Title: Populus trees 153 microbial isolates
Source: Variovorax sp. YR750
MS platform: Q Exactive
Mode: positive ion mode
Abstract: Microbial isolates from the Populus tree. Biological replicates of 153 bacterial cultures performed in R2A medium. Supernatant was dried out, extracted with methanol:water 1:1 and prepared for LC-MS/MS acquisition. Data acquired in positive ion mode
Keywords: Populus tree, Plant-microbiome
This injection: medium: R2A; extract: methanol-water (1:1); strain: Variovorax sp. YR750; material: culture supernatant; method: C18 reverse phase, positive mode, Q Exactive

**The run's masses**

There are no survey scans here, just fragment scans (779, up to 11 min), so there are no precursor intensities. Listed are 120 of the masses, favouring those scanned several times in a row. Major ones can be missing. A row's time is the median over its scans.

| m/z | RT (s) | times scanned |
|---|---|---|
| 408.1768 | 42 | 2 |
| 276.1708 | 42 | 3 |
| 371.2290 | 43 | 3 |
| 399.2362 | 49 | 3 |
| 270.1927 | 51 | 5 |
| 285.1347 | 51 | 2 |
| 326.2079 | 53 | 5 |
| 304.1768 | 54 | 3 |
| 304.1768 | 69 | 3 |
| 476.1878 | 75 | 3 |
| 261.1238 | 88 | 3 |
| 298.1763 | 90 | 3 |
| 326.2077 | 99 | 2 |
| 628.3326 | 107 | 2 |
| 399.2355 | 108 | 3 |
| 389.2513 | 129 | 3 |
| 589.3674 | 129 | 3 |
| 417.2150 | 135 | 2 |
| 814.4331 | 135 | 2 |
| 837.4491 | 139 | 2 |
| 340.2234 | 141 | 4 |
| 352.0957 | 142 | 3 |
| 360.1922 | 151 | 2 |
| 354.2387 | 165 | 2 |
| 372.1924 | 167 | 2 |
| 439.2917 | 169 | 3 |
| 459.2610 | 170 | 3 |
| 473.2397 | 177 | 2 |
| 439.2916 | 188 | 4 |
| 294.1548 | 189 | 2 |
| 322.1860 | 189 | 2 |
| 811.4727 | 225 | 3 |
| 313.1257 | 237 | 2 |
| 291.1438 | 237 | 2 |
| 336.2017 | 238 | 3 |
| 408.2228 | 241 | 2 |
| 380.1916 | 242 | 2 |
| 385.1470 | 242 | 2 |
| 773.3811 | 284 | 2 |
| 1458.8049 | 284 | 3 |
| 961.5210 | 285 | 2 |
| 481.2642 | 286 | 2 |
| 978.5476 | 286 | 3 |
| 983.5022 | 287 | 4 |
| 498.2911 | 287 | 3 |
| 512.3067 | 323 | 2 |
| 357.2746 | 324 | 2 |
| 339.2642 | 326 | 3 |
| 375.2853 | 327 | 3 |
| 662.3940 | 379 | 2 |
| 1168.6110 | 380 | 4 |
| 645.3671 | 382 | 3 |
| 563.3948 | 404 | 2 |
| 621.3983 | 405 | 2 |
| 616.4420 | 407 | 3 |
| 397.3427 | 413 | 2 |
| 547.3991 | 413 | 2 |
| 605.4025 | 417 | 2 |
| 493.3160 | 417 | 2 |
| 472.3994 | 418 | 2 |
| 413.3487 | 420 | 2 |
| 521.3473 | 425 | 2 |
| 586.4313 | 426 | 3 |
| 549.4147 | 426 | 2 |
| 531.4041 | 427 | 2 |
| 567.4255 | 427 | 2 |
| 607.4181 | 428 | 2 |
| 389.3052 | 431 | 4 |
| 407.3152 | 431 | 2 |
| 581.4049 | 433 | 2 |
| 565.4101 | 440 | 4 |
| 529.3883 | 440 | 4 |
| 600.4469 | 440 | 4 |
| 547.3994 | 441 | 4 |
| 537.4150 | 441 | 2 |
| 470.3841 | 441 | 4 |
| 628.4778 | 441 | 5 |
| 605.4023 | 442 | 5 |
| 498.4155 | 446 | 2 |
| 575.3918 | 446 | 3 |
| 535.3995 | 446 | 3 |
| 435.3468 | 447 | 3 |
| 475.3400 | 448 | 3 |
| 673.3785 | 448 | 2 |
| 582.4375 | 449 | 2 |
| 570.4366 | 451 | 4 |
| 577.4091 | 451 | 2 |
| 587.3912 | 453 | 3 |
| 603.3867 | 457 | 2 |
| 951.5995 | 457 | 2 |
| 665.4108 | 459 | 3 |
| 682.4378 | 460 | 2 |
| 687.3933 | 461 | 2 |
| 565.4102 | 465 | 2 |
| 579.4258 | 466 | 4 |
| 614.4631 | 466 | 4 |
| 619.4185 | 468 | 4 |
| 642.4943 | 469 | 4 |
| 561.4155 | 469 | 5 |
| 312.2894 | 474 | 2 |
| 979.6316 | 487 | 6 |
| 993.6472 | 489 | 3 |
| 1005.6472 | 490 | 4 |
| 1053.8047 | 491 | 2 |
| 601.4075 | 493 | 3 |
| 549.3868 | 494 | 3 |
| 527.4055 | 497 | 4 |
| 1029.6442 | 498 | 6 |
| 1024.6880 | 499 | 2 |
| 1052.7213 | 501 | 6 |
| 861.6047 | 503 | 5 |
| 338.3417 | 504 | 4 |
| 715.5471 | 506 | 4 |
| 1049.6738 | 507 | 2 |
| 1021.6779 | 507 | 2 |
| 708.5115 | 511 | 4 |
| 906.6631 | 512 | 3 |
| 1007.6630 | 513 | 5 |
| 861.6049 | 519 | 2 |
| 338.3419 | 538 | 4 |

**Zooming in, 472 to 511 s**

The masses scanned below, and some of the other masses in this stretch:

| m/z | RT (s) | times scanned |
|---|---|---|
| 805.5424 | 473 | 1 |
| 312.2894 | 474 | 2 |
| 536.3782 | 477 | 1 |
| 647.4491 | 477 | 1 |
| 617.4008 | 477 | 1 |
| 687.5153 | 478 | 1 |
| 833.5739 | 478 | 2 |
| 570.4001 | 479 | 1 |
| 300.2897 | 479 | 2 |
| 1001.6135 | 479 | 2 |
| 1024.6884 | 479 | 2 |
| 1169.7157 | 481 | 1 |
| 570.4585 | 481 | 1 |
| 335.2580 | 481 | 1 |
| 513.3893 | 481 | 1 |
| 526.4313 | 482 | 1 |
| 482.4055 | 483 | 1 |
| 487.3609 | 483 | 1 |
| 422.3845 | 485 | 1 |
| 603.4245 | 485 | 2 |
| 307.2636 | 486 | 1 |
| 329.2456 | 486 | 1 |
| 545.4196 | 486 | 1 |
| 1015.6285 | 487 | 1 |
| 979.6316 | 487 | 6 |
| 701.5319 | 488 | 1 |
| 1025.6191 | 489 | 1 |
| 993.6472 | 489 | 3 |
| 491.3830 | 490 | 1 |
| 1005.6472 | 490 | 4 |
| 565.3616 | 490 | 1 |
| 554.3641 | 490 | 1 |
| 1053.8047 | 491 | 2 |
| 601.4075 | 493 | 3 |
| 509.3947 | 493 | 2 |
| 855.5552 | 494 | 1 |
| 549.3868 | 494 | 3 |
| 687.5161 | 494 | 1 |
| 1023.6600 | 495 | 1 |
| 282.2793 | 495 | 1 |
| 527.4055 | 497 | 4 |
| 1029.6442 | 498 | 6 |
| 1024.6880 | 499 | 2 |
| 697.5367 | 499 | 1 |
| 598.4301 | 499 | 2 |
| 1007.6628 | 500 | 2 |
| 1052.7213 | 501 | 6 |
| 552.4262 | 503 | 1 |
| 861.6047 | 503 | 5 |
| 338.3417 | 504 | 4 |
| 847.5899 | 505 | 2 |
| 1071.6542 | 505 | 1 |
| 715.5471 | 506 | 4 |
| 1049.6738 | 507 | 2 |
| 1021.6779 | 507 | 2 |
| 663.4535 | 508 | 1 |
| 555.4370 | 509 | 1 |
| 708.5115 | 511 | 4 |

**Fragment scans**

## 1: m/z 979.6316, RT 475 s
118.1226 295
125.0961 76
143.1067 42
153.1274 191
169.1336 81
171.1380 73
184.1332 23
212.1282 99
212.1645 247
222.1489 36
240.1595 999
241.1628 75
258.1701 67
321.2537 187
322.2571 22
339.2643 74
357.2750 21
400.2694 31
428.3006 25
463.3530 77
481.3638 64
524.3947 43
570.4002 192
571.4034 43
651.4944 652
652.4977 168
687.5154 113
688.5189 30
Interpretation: Ion C49H91N2O17+, likely [M+H]+ of C49H90N2O17; structure open. Estimated probability 0.85.
Peak assignments: 118.1226 C6H16NO+; 125.0961 C8H13O+; 143.1067 C8H15O2+; 153.1274 C10H17O+; 169.1336 C9H17N2O+; 171.1380 C10H19O2+; 212.1282 C11H18NO3+; 212.1645 C12H22NO2+; 240.1595 C13H22NO3+; 258.1701 C13H24NO4+; 321.2537 C19H33N2O2+; 339.2643 C19H35N2O3+; 463.3530 C27H47N2O4+; 481.3638 C27H49N2O5+; 570.4002 C31H56NO8+; 651.4944 C37H67N2O7+; 687.5154 C37H71N2O9+

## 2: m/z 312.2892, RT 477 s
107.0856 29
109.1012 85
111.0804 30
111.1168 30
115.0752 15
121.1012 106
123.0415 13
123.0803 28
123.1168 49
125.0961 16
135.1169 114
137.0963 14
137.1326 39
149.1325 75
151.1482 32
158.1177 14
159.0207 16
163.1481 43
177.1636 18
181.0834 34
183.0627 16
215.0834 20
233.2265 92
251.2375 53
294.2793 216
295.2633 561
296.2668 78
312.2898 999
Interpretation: Probably NAE 17:1, C19H37NO2, as [M+H]+. Estimated probability 0.84.
Peak assignments: 107.0856 C8H11+; 109.1012 C8H13+; 111.0804 C7H11O+; 111.1168 C8H15+; 121.1012 C9H13+; 123.0803 C8H11O+; 123.1168 C9H15+; 135.1169 C10H15+; 137.1326 C10H17+; 149.1325 C11H17+; 151.1482 C11H19+; 163.1481 C12H19+; 233.2265 C17H29+; 251.2375 C17H31O+; 294.2793 C19H36NO+; 295.2633 C19H35O2+; 312.2898 C19H38NO2+ precursor

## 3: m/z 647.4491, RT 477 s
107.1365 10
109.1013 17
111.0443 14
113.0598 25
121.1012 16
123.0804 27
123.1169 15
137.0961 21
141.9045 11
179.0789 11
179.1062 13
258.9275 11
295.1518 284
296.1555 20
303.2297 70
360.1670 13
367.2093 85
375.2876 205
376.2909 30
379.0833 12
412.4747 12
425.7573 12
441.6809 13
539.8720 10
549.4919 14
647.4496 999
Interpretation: Tentative composition C36H64NaO8+. Estimated probability 0.54.
Peak assignments: 109.1013 C8H13+; 111.0443 C6H7O2+; 113.0598 C6H9O2+; 121.1012 C9H13+; 123.0804 C8H11O+; 123.1169 C9H15+; 137.0961 C9H13O+; 179.1062 C11H15O2+; 295.1518 C14H24NaO5+; 303.2297 C18H32NaO2+; 367.2093 C18H32NaO6+; 375.2876 C22H40NaO3+; 647.4496 C36H64NaO8+ precursor

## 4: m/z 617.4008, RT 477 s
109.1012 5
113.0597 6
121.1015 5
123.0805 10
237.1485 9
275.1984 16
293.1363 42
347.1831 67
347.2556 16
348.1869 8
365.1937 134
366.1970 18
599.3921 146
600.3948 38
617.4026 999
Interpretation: Ion C34H58NaO8+, likely [M+Na]+ of C34H58O8; structure open. Estimated probability 0.91.
Peak assignments: 113.0597 C6H9O2+; 123.0805 C8H11O+; 237.1485 C14H21O3+; 275.1984 C16H28NaO2+; 293.1363 C14H22NaO5+; 347.1831 C18H28NaO5+; 347.2556 C20H36NaO3+; 365.1937 C18H30NaO6+; 599.3921 C34H56NaO7+; 617.4026 C34H58NaO8+ precursor

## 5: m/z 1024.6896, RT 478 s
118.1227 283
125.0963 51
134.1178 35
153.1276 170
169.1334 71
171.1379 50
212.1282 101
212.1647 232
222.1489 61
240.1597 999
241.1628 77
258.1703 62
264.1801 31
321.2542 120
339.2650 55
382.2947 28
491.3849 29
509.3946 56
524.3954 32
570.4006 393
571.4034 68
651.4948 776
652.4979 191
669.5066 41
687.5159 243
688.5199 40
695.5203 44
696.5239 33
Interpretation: Small ions: 169.1334 C9H17N2O+, 153.1276 C10H17O+, 125.0963 C8H13O+, 118.1227 C6H16NO+. Formula: undetermined. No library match.

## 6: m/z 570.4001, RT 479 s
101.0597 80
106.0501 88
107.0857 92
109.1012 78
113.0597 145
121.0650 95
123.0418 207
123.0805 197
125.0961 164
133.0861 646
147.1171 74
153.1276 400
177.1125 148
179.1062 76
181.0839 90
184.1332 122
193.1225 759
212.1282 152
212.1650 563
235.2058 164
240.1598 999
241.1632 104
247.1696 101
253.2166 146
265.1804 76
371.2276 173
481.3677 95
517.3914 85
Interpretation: Tentative composition C31H56NO8+. Estimated probability 0.57.
Peak assignments: 101.0597 C5H9O2+; 106.0501 C3H8NO3+; 107.0857 C8H11+; 109.1012 C8H13+; 113.0597 C6H9O2+; 121.0650 C8H9O+; 123.0805 C8H11O+; 125.0961 C8H13O+; 147.1171 C11H15+; 153.1276 C10H17O+; 179.1062 C11H15O2+; 184.1332 C10H18NO2+; 193.1225 C12H17O2+; 212.1282 C11H18NO3+; 212.1650 C12H22NO2+; 235.2058 C16H27O+; 240.1598 C13H22NO3+; 247.1696 C16H23O2+; 253.2166 C16H29O2+; 265.1804 C16H25O3+

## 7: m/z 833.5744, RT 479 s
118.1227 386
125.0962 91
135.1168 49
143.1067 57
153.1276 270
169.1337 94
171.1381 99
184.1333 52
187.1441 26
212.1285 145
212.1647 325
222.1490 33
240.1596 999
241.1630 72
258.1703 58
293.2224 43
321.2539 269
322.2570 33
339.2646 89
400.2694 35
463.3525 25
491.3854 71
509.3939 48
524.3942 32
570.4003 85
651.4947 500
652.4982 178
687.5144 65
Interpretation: Ion C43H81N2O13+, likely [M+H]+ of C43H80N2O13; structure open. Estimated probability 0.87.
Peak assignments: 118.1227 C6H16NO+; 125.0962 C8H13O+; 135.1168 C10H15+; 143.1067 C8H15O2+; 153.1276 C10H17O+; 169.1337 C9H17N2O+; 171.1381 C10H19O2+; 184.1333 C10H18NO2+; 212.1285 C11H18NO3+; 212.1647 C12H22NO2+; 240.1596 C13H22NO3+; 258.1703 C13H24NO4+; 293.2224 C17H29N2O2+; 321.2539 C19H33N2O2+; 339.2646 C19H35N2O3+; 491.3854 C29H51N2O4+; 509.3939 C29H53N2O5+; 570.4003 C31H56NO8+; 651.4947 C37H67N2O7+; 687.5144 C37H71N2O9+

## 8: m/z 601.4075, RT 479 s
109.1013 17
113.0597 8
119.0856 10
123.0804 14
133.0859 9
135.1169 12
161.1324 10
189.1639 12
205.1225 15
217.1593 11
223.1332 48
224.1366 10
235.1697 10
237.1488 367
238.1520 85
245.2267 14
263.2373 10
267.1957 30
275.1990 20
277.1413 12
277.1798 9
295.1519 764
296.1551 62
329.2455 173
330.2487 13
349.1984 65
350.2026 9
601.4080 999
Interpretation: The ion is C34H58NaO7+. This ion alone may not settle the call. Estimated probability 0.92.
Peak assignments: 223.1332 C13H19O3+; 237.1488 C14H21O3+; 295.1519 C14H24NaO5+; 329.2455 C20H34NaO2+; 349.1984 C18H30NaO5+; 601.4080 C34H58NaO7+ precursor

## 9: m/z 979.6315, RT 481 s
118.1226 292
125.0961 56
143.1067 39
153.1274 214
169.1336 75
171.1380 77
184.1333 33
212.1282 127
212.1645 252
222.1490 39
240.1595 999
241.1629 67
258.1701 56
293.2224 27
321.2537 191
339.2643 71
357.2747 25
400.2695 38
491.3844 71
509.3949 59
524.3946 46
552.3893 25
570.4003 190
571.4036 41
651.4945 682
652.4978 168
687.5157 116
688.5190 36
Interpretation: Ion C49H91N2O17+, likely [M+H]+ of C49H90N2O17; structure open. Estimated probability 0.85.
Peak assignments: 118.1226 C6H16NO+; 125.0961 C8H13O+; 153.1274 C10H17O+; 169.1336 C9H17N2O+; 171.1380 C10H19O2+; 212.1282 C11H18NO3+; 212.1645 C12H22NO2+; 240.1595 C13H22NO3+; 258.1701 C13H24NO4+; 321.2537 C19H33N2O2+; 339.2643 C19H35N2O3+; 491.3844 C29H51N2O4+; 509.3949 C29H53N2O5+; 570.4003 C31H56NO8+; 651.4945 C37H67N2O7+; 687.5157 C37H71N2O9+

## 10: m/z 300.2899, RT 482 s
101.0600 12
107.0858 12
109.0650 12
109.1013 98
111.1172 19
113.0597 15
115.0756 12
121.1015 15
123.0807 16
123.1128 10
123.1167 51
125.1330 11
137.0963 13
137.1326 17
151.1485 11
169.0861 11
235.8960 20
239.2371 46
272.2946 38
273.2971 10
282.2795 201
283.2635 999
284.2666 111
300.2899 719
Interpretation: Tentatively Palmitoylethanolamide, CCCCCCCCCCCCCCCC(=O)NCCO or a related isomer (C18H37NO2, [M+H]+). Estimated probability 0.70. Likely class: Organonitrogen compounds.
Peak assignments: 109.1013 C8H13+; 123.1167 C9H15+; 239.2371 C16H31O+; 282.2795 C18H36NO+; 283.2635 C18H35O2+; 300.2899 C18H38NO2+ precursor

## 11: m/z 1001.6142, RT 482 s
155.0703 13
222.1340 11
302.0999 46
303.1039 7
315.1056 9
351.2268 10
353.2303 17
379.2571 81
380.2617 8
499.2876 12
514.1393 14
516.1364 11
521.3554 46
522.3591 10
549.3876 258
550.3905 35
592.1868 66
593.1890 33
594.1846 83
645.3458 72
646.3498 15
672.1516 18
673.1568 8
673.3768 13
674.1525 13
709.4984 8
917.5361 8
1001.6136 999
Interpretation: Tentative composition C49H90N2NaO17+.

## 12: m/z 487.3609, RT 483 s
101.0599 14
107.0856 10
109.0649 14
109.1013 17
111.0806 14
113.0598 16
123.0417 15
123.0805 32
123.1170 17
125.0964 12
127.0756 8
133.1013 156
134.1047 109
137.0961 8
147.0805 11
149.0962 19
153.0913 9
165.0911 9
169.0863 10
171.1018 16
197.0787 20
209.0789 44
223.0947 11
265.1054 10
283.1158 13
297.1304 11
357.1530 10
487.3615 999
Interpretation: Ion C25H52NaO7+, likely [M+Na]+ of C25H52O7; structure open. This ion alone may not settle the call. Estimated probability 0.83.
Peak assignments: 101.0599 C5H9O2+; 107.0856 C8H11+; 109.0649 C7H9O+; 109.1013 C8H13+; 111.0806 C7H11O+; 113.0598 C6H9O2+; 123.0805 C8H11O+; 123.1170 C9H15+; 125.0964 C8H13O+; 127.0756 C7H11O2+; 133.1013 C10H13+; 137.0961 C9H13O+; 147.0805 C10H11O+; 149.0962 C10H13O+; 153.0913 C9H13O2+; 165.0911 C10H13O2+; 169.0863 C9H13O3+; 171.1018 C9H15O3+; 487.3615 C25H52NaO7+ precursor

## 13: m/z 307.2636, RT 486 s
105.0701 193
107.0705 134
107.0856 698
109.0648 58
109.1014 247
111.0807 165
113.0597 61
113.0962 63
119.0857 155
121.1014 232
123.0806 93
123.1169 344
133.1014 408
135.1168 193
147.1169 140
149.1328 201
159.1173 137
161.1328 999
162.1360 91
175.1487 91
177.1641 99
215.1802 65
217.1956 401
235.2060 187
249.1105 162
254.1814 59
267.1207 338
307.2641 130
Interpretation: The ion is C20H35O2+. Estimated probability 1.00.
Peak assignments: 105.0701 C8H9+; 107.0856 C8H11+; 109.0648 C7H9O+; 109.1014 C8H13+; 111.0807 C7H11O+; 113.0597 C6H9O2+; 113.0962 C7H13O+; 119.0857 C9H11+; 121.1014 C9H13+; 123.0806 C8H11O+; 123.1169 C9H15+; 133.1014 C10H13+; 135.1168 C10H15+; 147.1169 C11H15+; 149.1328 C11H17+; 159.1173 C12H15+; 161.1328 C12H17+; 175.1487 C13H19+; 177.1641 C13H21+; 217.1956 C16H25+; 235.2060 C16H27O+; 307.2641 C20H35O2+ precursor

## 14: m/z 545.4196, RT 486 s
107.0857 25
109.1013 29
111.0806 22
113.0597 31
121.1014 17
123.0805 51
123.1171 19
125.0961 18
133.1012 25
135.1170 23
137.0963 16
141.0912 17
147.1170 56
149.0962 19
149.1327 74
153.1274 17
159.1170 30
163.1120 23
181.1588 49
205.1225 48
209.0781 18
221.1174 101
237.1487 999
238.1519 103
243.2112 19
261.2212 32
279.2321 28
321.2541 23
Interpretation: Tentative composition C34H57O5+. Estimated probability 0.54.
Peak assignments: 123.0805 C8H11O+; 147.1170 C11H15+; 149.1327 C11H17+; 181.1588 C12H21O+; 205.1225 C13H17O2+; 221.1174 C13H17O3+; 237.1487 C14H21O3+

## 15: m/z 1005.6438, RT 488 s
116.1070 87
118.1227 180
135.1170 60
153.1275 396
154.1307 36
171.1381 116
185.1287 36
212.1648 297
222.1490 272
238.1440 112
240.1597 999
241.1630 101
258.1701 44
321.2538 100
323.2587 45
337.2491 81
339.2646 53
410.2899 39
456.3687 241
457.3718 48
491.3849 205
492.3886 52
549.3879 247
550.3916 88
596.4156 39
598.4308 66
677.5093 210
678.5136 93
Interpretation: Small ions: 171.1381 C10H19O2+, 153.1275 C10H17O+, 135.1170 C10H15+, 118.1227 C6H16NO+, 116.1070 C6H14NO+. Formula: undetermined. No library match.

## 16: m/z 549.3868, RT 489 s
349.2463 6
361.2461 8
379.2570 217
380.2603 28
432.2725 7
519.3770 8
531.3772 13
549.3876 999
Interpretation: Tentative composition C29H54N2NaO6+. Estimated probability 0.62. Likely class: Carboxylic acids and derivatives.
Peak assignments: 379.2570 C19H36N2NaO4+; 531.3772 C29H52N2NaO5+; 549.3876 C29H54N2NaO6+ precursor

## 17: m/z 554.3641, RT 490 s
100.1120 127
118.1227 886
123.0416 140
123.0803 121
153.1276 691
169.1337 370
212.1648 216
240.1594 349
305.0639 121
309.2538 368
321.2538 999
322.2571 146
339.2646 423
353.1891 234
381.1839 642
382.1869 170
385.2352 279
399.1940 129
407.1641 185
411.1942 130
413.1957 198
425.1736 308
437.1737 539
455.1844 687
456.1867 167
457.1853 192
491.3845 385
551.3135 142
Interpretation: Small ions: 169.1337 C9H17N2O+, 153.1276 C10H17O+, 123.0803 C8H11O+, 118.1227 C6H16NO+, 100.1120 C6H14N+. Formula: undetermined. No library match.

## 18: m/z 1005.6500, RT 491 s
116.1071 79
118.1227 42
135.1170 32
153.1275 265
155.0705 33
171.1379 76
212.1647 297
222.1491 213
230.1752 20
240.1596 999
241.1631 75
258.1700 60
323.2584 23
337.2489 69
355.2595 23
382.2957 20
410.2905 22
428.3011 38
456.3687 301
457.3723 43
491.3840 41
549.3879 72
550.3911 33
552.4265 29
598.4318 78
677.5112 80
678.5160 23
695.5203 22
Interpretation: Tentative composition C52H89N6O13+. This ion alone may not settle the call. Estimated probability 0.52.
Peak assignments: 116.1071 C6H14NO+; 118.1227 C6H16NO+; 153.1275 C10H17O+; 171.1379 C10H19O2+; 212.1647 C12H22NO2+; 222.1491 C13H20NO2+; 240.1596 C13H22NO3+; 258.1700 C13H24NO4+; 337.2489 C19H33N2O3+; 491.3840 C29H51N2O4+

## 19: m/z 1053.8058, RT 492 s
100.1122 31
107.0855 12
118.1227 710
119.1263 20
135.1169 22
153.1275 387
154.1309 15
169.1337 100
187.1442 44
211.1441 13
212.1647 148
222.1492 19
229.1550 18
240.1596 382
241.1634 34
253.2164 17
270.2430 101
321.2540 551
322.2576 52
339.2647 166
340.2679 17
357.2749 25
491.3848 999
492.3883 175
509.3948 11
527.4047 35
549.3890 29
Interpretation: The ion is C58H109N4O12+. Estimated probability 0.91. Likely class: Carboxylic acids and derivatives.
Peak assignments: 118.1227 C6H16NO+; 153.1275 C10H17O+; 169.1337 C9H17N2O+; 187.1442 C9H19N2O2+; 212.1647 C12H22NO2+; 240.1596 C13H22NO3+; 270.2430 C16H32NO2+; 321.2540 C19H33N2O2+; 339.2647 C19H35N2O3+; 491.3848 C29H51N2O4+

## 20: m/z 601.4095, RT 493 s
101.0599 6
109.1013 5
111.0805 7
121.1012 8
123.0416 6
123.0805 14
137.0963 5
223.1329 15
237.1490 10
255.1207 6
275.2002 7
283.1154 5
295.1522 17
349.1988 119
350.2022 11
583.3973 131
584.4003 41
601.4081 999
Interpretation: Ion C34H58NaO7+, likely [M+Na]+ of C34H58O7; structure open. Estimated probability 0.97.
Peak assignments: 101.0599 C5H9O2+; 111.0805 C7H11O+; 121.1012 C9H13+; 123.0416 C5H8NaO2+; 123.0805 C8H11O+; 223.1329 C13H19O3+; 237.1490 C14H21O3+; 255.1207 C11H20NaO5+; 275.2002 C18H27O2+; 283.1154 C12H20NaO6+; 295.1522 C14H24NaO5+; 349.1988 C18H30NaO5+; 583.3973 C34H56NaO6+; 601.4081 C34H58NaO7+ precursor

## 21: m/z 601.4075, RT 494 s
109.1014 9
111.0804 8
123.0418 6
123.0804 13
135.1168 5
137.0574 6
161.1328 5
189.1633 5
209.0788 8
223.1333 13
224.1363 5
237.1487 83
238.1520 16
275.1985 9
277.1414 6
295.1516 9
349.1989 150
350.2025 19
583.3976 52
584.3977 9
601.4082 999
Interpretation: Ion C34H58NaO7+, likely [M+Na]+ of C34H58O7; structure open. Estimated probability 0.95.
Peak assignments: 109.1014 C8H13+; 111.0804 C7H11O+; 123.0804 C8H11O+; 209.0788 C9H14NaO4+; 223.1333 C13H19O3+; 237.1487 C14H21O3+; 275.1985 C16H28NaO2+; 277.1414 C14H22NaO4+; 295.1516 C14H24NaO5+; 349.1989 C18H30NaO5+; 583.3976 C34H56NaO6+; 601.4082 C34H58NaO7+ precursor

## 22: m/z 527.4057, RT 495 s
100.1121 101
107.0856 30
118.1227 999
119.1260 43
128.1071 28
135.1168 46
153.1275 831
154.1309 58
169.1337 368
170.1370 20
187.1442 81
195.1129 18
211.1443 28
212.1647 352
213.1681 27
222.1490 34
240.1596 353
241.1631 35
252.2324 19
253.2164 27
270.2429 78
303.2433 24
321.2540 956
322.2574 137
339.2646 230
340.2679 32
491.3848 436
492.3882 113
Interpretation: Ion C29H55N2O6+, likely [M+H]+ of C29H54N2O6; structure open. Estimated probability 0.98. Likely class: Carboxylic acids and derivatives.
Peak assignments: 100.1121 C6H14N+; 118.1227 C6H16NO+; 135.1168 C10H15+; 153.1275 C10H17O+; 169.1337 C9H17N2O+; 187.1442 C9H19N2O2+; 212.1647 C12H22NO2+; 240.1596 C13H22NO3+; 270.2429 C16H32NO2+; 321.2540 C19H33N2O2+; 339.2646 C19H35N2O3+; 491.3848 C29H51N2O4+

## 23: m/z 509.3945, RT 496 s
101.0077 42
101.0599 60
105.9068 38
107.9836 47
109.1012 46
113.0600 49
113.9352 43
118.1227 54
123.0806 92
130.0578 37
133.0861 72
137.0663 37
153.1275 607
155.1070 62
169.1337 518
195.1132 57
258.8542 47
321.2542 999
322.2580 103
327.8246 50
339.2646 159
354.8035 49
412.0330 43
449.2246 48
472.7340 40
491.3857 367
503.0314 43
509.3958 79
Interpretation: Comes out with scan 22, and the two masses fit one molecule, C29H54N2O6, as [M+H]+ there and [M+H-H2O]+ here. The ion is then C29H53N2O5+.
Peak assignments: 101.0599 C5H9O2+; 109.1012 C8H13+; 113.0600 C6H9O2+; 118.1227 C6H16NO+; 123.0806 C8H11O+; 153.1275 C10H17O+; 155.1070 C9H15O2+; 169.1337 C9H17N2O+; 195.1132 C10H15N2O2+; 321.2542 C19H33N2O2+; 339.2646 C19H35N2O3+; 491.3857 C29H51N2O4+; 509.3958 C29H53N2O5+ precursor

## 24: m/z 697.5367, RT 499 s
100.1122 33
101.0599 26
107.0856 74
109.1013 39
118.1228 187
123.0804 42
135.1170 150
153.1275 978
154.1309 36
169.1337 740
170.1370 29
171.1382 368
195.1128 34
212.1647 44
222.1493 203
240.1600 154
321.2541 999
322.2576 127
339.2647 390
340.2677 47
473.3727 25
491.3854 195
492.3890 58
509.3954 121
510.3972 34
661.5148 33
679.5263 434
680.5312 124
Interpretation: Tentative composition C39H73N2O8+. This ion alone may not settle the call. Estimated probability 0.88.
Peak assignments: 107.0856 C8H11+; 118.1228 C6H16NO+; 123.0804 C8H11O+; 135.1170 C10H15+; 153.1275 C10H17O+; 169.1337 C9H17N2O+; 171.1382 C10H19O2+; 212.1647 C12H22NO2+; 222.1493 C13H20NO2+; 240.1600 C13H22NO3+; 321.2541 C19H33N2O2+; 339.2647 C19H35N2O3+; 491.3854 C29H51N2O4+; 509.3954 C29H53N2O5+; 679.5263 C39H71N2O7+

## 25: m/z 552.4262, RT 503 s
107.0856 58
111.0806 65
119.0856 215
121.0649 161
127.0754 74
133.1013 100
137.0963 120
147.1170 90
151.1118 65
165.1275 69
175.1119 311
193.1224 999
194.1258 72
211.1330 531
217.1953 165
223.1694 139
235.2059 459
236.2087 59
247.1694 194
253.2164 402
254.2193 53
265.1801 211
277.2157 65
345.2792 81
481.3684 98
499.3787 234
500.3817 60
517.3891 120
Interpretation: Ion C32H58NO6+, likely [M+NH4]+ of C32H54O6; structure open. Estimated probability 0.99.
Peak assignments: 107.0856 C8H11+; 111.0806 C7H11O+; 119.0856 C9H11+; 121.0649 C8H9O+; 127.0754 C7H11O2+; 133.1013 C10H13+; 137.0963 C9H13O+; 147.1170 C11H15+; 151.1118 C10H15O+; 165.1275 C11H17O+; 175.1119 C12H15O+; 193.1224 C12H17O2+; 211.1330 C12H19O3+; 217.1953 C16H25+; 223.1694 C14H23O2+; 235.2059 C16H27O+; 247.1694 C16H23O2+; 253.2164 C16H29O2+; 265.1801 C16H25O3+; 277.2157 C18H29O2+; 345.2792 C23H37O2+; 481.3684 C32H49O3+; 499.3787 C32H51O4+; 517.3891 C32H53O5+

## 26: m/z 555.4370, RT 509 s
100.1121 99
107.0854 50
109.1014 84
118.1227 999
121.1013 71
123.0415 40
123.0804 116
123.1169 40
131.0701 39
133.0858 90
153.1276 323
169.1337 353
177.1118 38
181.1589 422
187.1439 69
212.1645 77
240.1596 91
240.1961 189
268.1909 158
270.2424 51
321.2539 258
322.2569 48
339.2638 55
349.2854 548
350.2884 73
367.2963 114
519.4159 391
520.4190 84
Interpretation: Ion C31H59N2O6+, likely [M+H]+ of C31H58N2O6; structure open. Estimated probability 0.96. Likely class: Carboxylic acids and derivatives.
Peak assignments: 100.1121 C6H14N+; 107.0854 C8H11+; 109.1014 C8H13+; 118.1227 C6H16NO+; 121.1013 C9H13+; 123.0804 C8H11O+; 153.1276 C10H17O+; 169.1337 C9H17N2O+; 181.1589 C12H21O+; 187.1439 C9H19N2O2+; 212.1645 C12H22NO2+; 240.1596 C13H22NO3+; 240.1961 C14H26NO2+; 268.1909 C15H26NO3+; 270.2424 C16H32NO2+; 321.2539 C19H33N2O2+; 339.2638 C19H35N2O3+; 349.2854 C21H37N2O2+; 367.2963 C21H39N2O3+; 519.4159 C31H55N2O4+

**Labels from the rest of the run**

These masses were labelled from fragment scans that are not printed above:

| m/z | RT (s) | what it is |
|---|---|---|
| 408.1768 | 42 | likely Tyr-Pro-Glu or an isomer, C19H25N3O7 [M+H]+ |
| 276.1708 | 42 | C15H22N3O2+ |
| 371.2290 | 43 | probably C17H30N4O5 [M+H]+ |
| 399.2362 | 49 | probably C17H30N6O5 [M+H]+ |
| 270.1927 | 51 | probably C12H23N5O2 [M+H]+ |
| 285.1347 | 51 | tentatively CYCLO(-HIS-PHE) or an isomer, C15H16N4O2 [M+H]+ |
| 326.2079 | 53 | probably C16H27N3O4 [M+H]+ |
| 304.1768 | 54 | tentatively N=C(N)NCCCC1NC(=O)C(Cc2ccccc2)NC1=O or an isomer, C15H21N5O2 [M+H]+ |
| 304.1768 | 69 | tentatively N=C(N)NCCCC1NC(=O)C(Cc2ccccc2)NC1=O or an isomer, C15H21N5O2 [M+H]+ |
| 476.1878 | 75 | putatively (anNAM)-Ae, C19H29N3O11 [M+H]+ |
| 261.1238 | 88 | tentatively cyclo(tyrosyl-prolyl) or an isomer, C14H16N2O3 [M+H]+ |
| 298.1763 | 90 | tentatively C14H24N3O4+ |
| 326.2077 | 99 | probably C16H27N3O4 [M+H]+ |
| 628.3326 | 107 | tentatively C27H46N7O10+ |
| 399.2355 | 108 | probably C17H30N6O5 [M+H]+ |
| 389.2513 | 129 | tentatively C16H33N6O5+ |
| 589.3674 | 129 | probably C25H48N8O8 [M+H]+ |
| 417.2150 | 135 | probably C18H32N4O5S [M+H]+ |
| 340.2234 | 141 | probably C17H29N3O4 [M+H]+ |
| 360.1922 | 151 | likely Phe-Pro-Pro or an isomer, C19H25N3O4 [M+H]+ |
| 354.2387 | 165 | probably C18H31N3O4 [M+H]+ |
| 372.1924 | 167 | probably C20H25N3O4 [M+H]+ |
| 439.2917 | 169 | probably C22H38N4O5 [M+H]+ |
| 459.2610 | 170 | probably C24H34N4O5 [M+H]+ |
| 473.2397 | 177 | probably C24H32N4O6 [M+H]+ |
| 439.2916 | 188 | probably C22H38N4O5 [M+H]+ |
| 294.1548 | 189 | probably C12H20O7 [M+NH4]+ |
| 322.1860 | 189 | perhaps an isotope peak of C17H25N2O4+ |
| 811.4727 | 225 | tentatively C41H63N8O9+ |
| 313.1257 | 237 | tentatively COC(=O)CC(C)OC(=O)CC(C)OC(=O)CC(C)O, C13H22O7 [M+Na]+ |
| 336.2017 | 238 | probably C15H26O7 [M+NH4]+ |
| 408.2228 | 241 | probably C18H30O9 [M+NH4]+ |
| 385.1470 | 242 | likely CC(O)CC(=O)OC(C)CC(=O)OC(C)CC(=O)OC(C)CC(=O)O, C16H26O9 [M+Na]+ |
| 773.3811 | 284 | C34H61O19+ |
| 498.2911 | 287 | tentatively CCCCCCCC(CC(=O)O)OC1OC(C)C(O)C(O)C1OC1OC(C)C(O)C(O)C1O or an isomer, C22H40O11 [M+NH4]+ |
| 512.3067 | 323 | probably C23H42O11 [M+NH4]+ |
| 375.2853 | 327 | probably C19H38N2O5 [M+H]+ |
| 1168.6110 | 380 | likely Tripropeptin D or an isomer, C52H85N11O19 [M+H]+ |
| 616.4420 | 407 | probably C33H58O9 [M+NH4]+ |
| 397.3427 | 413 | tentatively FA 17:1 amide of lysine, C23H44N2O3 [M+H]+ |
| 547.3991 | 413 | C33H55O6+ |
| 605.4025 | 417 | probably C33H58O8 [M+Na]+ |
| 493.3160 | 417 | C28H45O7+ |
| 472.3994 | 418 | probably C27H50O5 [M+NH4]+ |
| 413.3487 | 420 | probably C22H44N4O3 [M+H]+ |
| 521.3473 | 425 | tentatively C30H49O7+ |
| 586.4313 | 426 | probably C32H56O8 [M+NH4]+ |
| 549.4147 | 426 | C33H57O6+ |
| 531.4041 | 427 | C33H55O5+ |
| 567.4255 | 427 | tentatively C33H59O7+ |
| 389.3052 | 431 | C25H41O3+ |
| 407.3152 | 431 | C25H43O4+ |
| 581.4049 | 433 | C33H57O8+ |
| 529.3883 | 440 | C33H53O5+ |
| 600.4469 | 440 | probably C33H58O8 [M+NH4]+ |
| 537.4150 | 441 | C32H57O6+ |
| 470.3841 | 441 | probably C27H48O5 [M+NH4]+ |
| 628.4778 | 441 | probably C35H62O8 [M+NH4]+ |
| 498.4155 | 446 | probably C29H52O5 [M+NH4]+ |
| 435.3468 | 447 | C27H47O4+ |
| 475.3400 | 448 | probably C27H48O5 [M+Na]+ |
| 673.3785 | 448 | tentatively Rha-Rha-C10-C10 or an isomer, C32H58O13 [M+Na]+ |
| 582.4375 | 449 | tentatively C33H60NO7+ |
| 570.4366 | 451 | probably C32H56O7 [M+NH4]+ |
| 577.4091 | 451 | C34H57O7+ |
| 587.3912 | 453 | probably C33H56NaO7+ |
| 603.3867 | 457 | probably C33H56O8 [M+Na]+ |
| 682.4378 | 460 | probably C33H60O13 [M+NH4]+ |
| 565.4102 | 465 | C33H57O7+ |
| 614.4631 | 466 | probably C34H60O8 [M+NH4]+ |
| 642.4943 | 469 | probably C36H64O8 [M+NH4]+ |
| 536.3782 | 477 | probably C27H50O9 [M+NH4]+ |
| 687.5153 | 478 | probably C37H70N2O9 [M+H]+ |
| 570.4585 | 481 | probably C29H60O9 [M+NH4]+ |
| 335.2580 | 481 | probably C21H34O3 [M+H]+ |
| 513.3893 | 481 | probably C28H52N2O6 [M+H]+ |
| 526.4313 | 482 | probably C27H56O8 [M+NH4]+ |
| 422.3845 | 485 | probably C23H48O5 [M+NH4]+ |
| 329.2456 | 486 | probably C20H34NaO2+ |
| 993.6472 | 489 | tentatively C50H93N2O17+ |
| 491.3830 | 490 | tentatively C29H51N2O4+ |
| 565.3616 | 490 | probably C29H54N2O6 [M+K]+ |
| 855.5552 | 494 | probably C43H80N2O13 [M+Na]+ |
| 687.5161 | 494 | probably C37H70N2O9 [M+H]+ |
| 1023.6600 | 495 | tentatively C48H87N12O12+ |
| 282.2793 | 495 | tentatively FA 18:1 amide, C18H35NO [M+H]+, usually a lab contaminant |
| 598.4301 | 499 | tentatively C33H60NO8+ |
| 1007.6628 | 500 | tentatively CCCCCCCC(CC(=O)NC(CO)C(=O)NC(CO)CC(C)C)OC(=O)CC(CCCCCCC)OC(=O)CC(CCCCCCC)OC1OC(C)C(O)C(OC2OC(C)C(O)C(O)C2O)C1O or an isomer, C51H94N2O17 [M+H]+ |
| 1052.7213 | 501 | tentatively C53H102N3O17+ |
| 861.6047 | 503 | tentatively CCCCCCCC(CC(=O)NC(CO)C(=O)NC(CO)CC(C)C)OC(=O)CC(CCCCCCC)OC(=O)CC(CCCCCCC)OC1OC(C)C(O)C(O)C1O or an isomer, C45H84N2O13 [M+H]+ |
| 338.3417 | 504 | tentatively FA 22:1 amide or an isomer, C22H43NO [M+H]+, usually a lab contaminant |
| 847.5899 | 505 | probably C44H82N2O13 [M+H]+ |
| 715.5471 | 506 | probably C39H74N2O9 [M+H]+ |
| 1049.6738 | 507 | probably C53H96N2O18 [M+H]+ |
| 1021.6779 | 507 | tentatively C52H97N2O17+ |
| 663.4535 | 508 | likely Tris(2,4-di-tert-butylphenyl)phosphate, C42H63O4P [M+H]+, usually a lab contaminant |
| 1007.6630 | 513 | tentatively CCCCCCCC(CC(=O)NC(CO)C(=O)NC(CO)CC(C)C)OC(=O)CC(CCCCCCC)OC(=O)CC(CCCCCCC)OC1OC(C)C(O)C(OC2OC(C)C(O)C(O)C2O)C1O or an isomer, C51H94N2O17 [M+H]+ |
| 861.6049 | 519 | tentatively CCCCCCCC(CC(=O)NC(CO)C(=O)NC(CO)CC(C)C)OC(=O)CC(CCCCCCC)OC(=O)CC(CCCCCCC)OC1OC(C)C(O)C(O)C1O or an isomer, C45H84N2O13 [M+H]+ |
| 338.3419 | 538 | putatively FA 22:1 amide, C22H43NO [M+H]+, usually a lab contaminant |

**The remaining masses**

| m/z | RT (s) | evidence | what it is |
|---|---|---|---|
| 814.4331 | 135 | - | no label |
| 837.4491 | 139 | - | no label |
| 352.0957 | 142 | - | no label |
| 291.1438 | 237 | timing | probably [M+H]+ of the molecule that gives 313.1257 (tentatively COC(=O)CC(C)OC(=O)CC(C)OC(=O)CC(C)O) |
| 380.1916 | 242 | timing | probably [M+NH4]+ of the molecule that gives 385.1470 (C16H26O9) |
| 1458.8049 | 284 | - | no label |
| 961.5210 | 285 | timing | probably [2M+H]+ of the molecule that gives 498.2911 (C22H40O11) |
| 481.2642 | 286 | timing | probably [M+H]+ of the molecule that gives 498.2911 (C22H40O11) |
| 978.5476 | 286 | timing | probably [2M+NH4]+ of the molecule that gives 498.2911 (C22H40O11) |
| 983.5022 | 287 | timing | probably [2M+Na]+ of the molecule that gives 498.2911 (C22H40O11) |
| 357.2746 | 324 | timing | probably [M+H-H2O]+ of the molecule that gives 375.2853 (C19H38N2O5) |
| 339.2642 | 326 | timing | probably [M+H-2H2O]+ of the molecule that gives 375.2853 (C19H38N2O5) |
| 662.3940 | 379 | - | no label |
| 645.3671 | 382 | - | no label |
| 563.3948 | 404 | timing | probably [M+H-2H2O]+ of the molecule that gives 616.4420 (C33H58O9) |
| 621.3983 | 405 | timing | probably [M+Na]+ of the molecule that gives 616.4420 (C33H58O9) |
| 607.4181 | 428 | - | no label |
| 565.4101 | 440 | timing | probably [M+H-H2O]+ of the molecule that gives 600.4469 (C33H58O8) |
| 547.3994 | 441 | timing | probably [M+H-2H2O]+ of the molecule that gives 600.4469 (C33H58O8) |
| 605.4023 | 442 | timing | probably [M+Na]+ of the molecule that gives 600.4469 (C33H58O8) |
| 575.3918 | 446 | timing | probably [M+Na]+ of the molecule that gives 570.4366 (C32H56O7) |
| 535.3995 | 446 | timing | probably [M+H-H2O]+ of the molecule that gives 570.4366 (C32H56O7) |
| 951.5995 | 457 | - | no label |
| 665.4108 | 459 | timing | probably [M+H]+ of the molecule that gives 682.4378 (C33H60O13) |
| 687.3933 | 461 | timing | probably [M+Na]+ of the molecule that gives 682.4378 (C33H60O13) |
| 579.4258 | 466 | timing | probably [M+H-H2O]+ of the molecule that gives 614.4631 (C34H60O8) |
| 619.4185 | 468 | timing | probably [M+Na]+ of the molecule that gives 614.4631 (C34H60O8) |
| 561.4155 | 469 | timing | probably [M+H-2H2O]+ of the molecule that gives 614.4631 (C34H60O8) |
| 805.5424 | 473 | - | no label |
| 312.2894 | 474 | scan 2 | likely NAE 17:1, C19H37NO2 [M+H]+ |
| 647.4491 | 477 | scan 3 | tentatively C36H64NaO8+ |
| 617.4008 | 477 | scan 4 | probably C34H58O8 [M+Na]+ |
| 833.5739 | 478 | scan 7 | probably C43H80N2O13 [M+H]+ |
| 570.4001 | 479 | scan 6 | tentatively C31H56NO8+ |
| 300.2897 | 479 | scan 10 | tentatively Palmitoylethanolamide or an isomer, C18H37NO2 [M+H]+ |
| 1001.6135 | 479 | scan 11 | tentatively C49H90N2NaO17+ |
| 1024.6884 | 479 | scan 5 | no label |
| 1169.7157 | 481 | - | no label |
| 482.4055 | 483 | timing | probably [M+NH4]+ of the molecule that gives 487.3609 (C25H52O7) |
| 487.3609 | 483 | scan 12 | probably C25H52O7 [M+Na]+ |
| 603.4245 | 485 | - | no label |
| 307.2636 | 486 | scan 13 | C20H35O2+ |
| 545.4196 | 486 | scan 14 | tentatively C34H57O5+ |
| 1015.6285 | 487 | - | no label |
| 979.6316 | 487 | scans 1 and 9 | probably C49H90N2O17 [M+H]+ |
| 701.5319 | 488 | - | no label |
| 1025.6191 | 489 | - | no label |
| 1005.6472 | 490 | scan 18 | tentatively C52H89N6O13+ |
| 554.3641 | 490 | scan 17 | no label |
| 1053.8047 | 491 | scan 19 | C58H109N4O12+ |
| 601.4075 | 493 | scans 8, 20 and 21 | probably C34H58O7 [M+Na]+ |
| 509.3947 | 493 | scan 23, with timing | probably [M+H-H2O]+ of the molecule that gives 527.4055 (C29H54N2O6) |
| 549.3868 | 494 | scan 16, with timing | probably [M+Na]+ of the molecule that gives 527.4055 (C29H54N2O6) |
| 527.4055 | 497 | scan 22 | probably C29H54N2O6 [M+H]+ |
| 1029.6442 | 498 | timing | probably [M+Na]+ of the molecule that gives 1007.6628 (C51H94N2O17) |
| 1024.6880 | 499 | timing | probably [M+NH4]+ of the molecule that gives 1007.6628 (C51H94N2O17) |
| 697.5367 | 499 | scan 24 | tentatively C39H73N2O8+ |
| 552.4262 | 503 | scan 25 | probably C32H54O6 [M+NH4]+ |
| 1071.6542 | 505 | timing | probably [M+Na]+ of the molecule that gives 1049.6738 (C53H96N2O18) |
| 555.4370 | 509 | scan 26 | probably C31H58N2O6 [M+H]+ |
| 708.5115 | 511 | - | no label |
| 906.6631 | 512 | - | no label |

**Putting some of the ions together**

- At 237 s, 2 masses probably come from one molecule, tentatively COC(=O)CC(C)OC(=O)CC(C)OC(=O)CC(C)O (C13H22O7): 313.1257 [M+Na]+ and 291.1438 [M+H]+.
- At 242 s, 2 masses probably come from one molecule, likely CC(O)CC(=O)OC(C)CC(=O)OC(C)CC(=O)OC(C)CC(=O)O (C16H26O9): 385.1470 [M+Na]+ and 380.1916 [M+NH4]+.
- At 287 s, 5 masses probably come from one molecule, tentatively CCCCCCCC(CC(=O)O)OC1OC(C)C(O)C(O)C1OC1OC(C)C(O)C(O)C1O or an isomer (C22H40O11): 498.2911 [M+NH4]+, 481.2642 [M+H]+, 961.5210 [2M+H]+, 983.5022 [2M+Na]+ and 978.5476 [2M+NH4]+.
- At 327 s, 3 masses probably come from one molecule, C19H38N2O5: 375.2853 [M+H]+, 357.2746 [M+H-H2O]+ and 339.2642 [M+H-2H2O]+.
- At 407 s, 3 masses probably come from one molecule, C33H58O9: 616.4420 [M+NH4]+, 621.3983 [M+Na]+ and 563.3948 [M+H-2H2O]+.
- At 440 s, 4 masses probably come from one molecule, C33H58O8: 600.4469 [M+NH4]+, 605.4023 [M+Na]+, 565.4101 [M+H-H2O]+ and 547.3994 [M+H-2H2O]+.
- At 451 s, 3 masses probably come from one molecule, C32H56O7: 570.4366 [M+NH4]+, 575.3918 [M+Na]+ and 535.3995 [M+H-H2O]+.
- At 460 s, 3 masses probably come from one molecule, C33H60O13: 682.4378 [M+NH4]+, 665.4108 [M+H]+ and 687.3933 [M+Na]+.
- At 466 s, 4 masses probably come from one molecule, C34H60O8: 614.4631 [M+NH4]+, 619.4185 [M+Na]+, 579.4258 [M+H-H2O]+ and 561.4155 [M+H-2H2O]+.
- At 483 s, 2 masses probably come from one molecule, C25H52O7: 487.3609 [M+Na]+ and 482.4055 [M+NH4]+.
- At 497 s, 3 masses probably come from one molecule, C29H54N2O6: 527.4055 [M+H]+, 549.3868 [M+Na]+ and 509.3947 [M+H-H2O]+.
- At 500 s, 3 masses probably come from one molecule, tentatively CCCCCCCC(CC(=O)NC(CO)C(=O)NC(CO)CC(C)C)OC(=O)CC(CCCCCCC)OC(=O)CC(CCCCCCC)OC1OC(C)C(O)C(OC2OC(C)C(O)C(O)C2O)C1O or an isomer (C51H94N2O17): 1007.6628 [M+H]+, 1029.6442 [M+Na]+ and 1024.6880 [M+NH4]+.
- At 507 s, 2 masses probably come from one molecule, C53H96N2O18: 1049.6738 [M+H]+ and 1071.6542 [M+Na]+.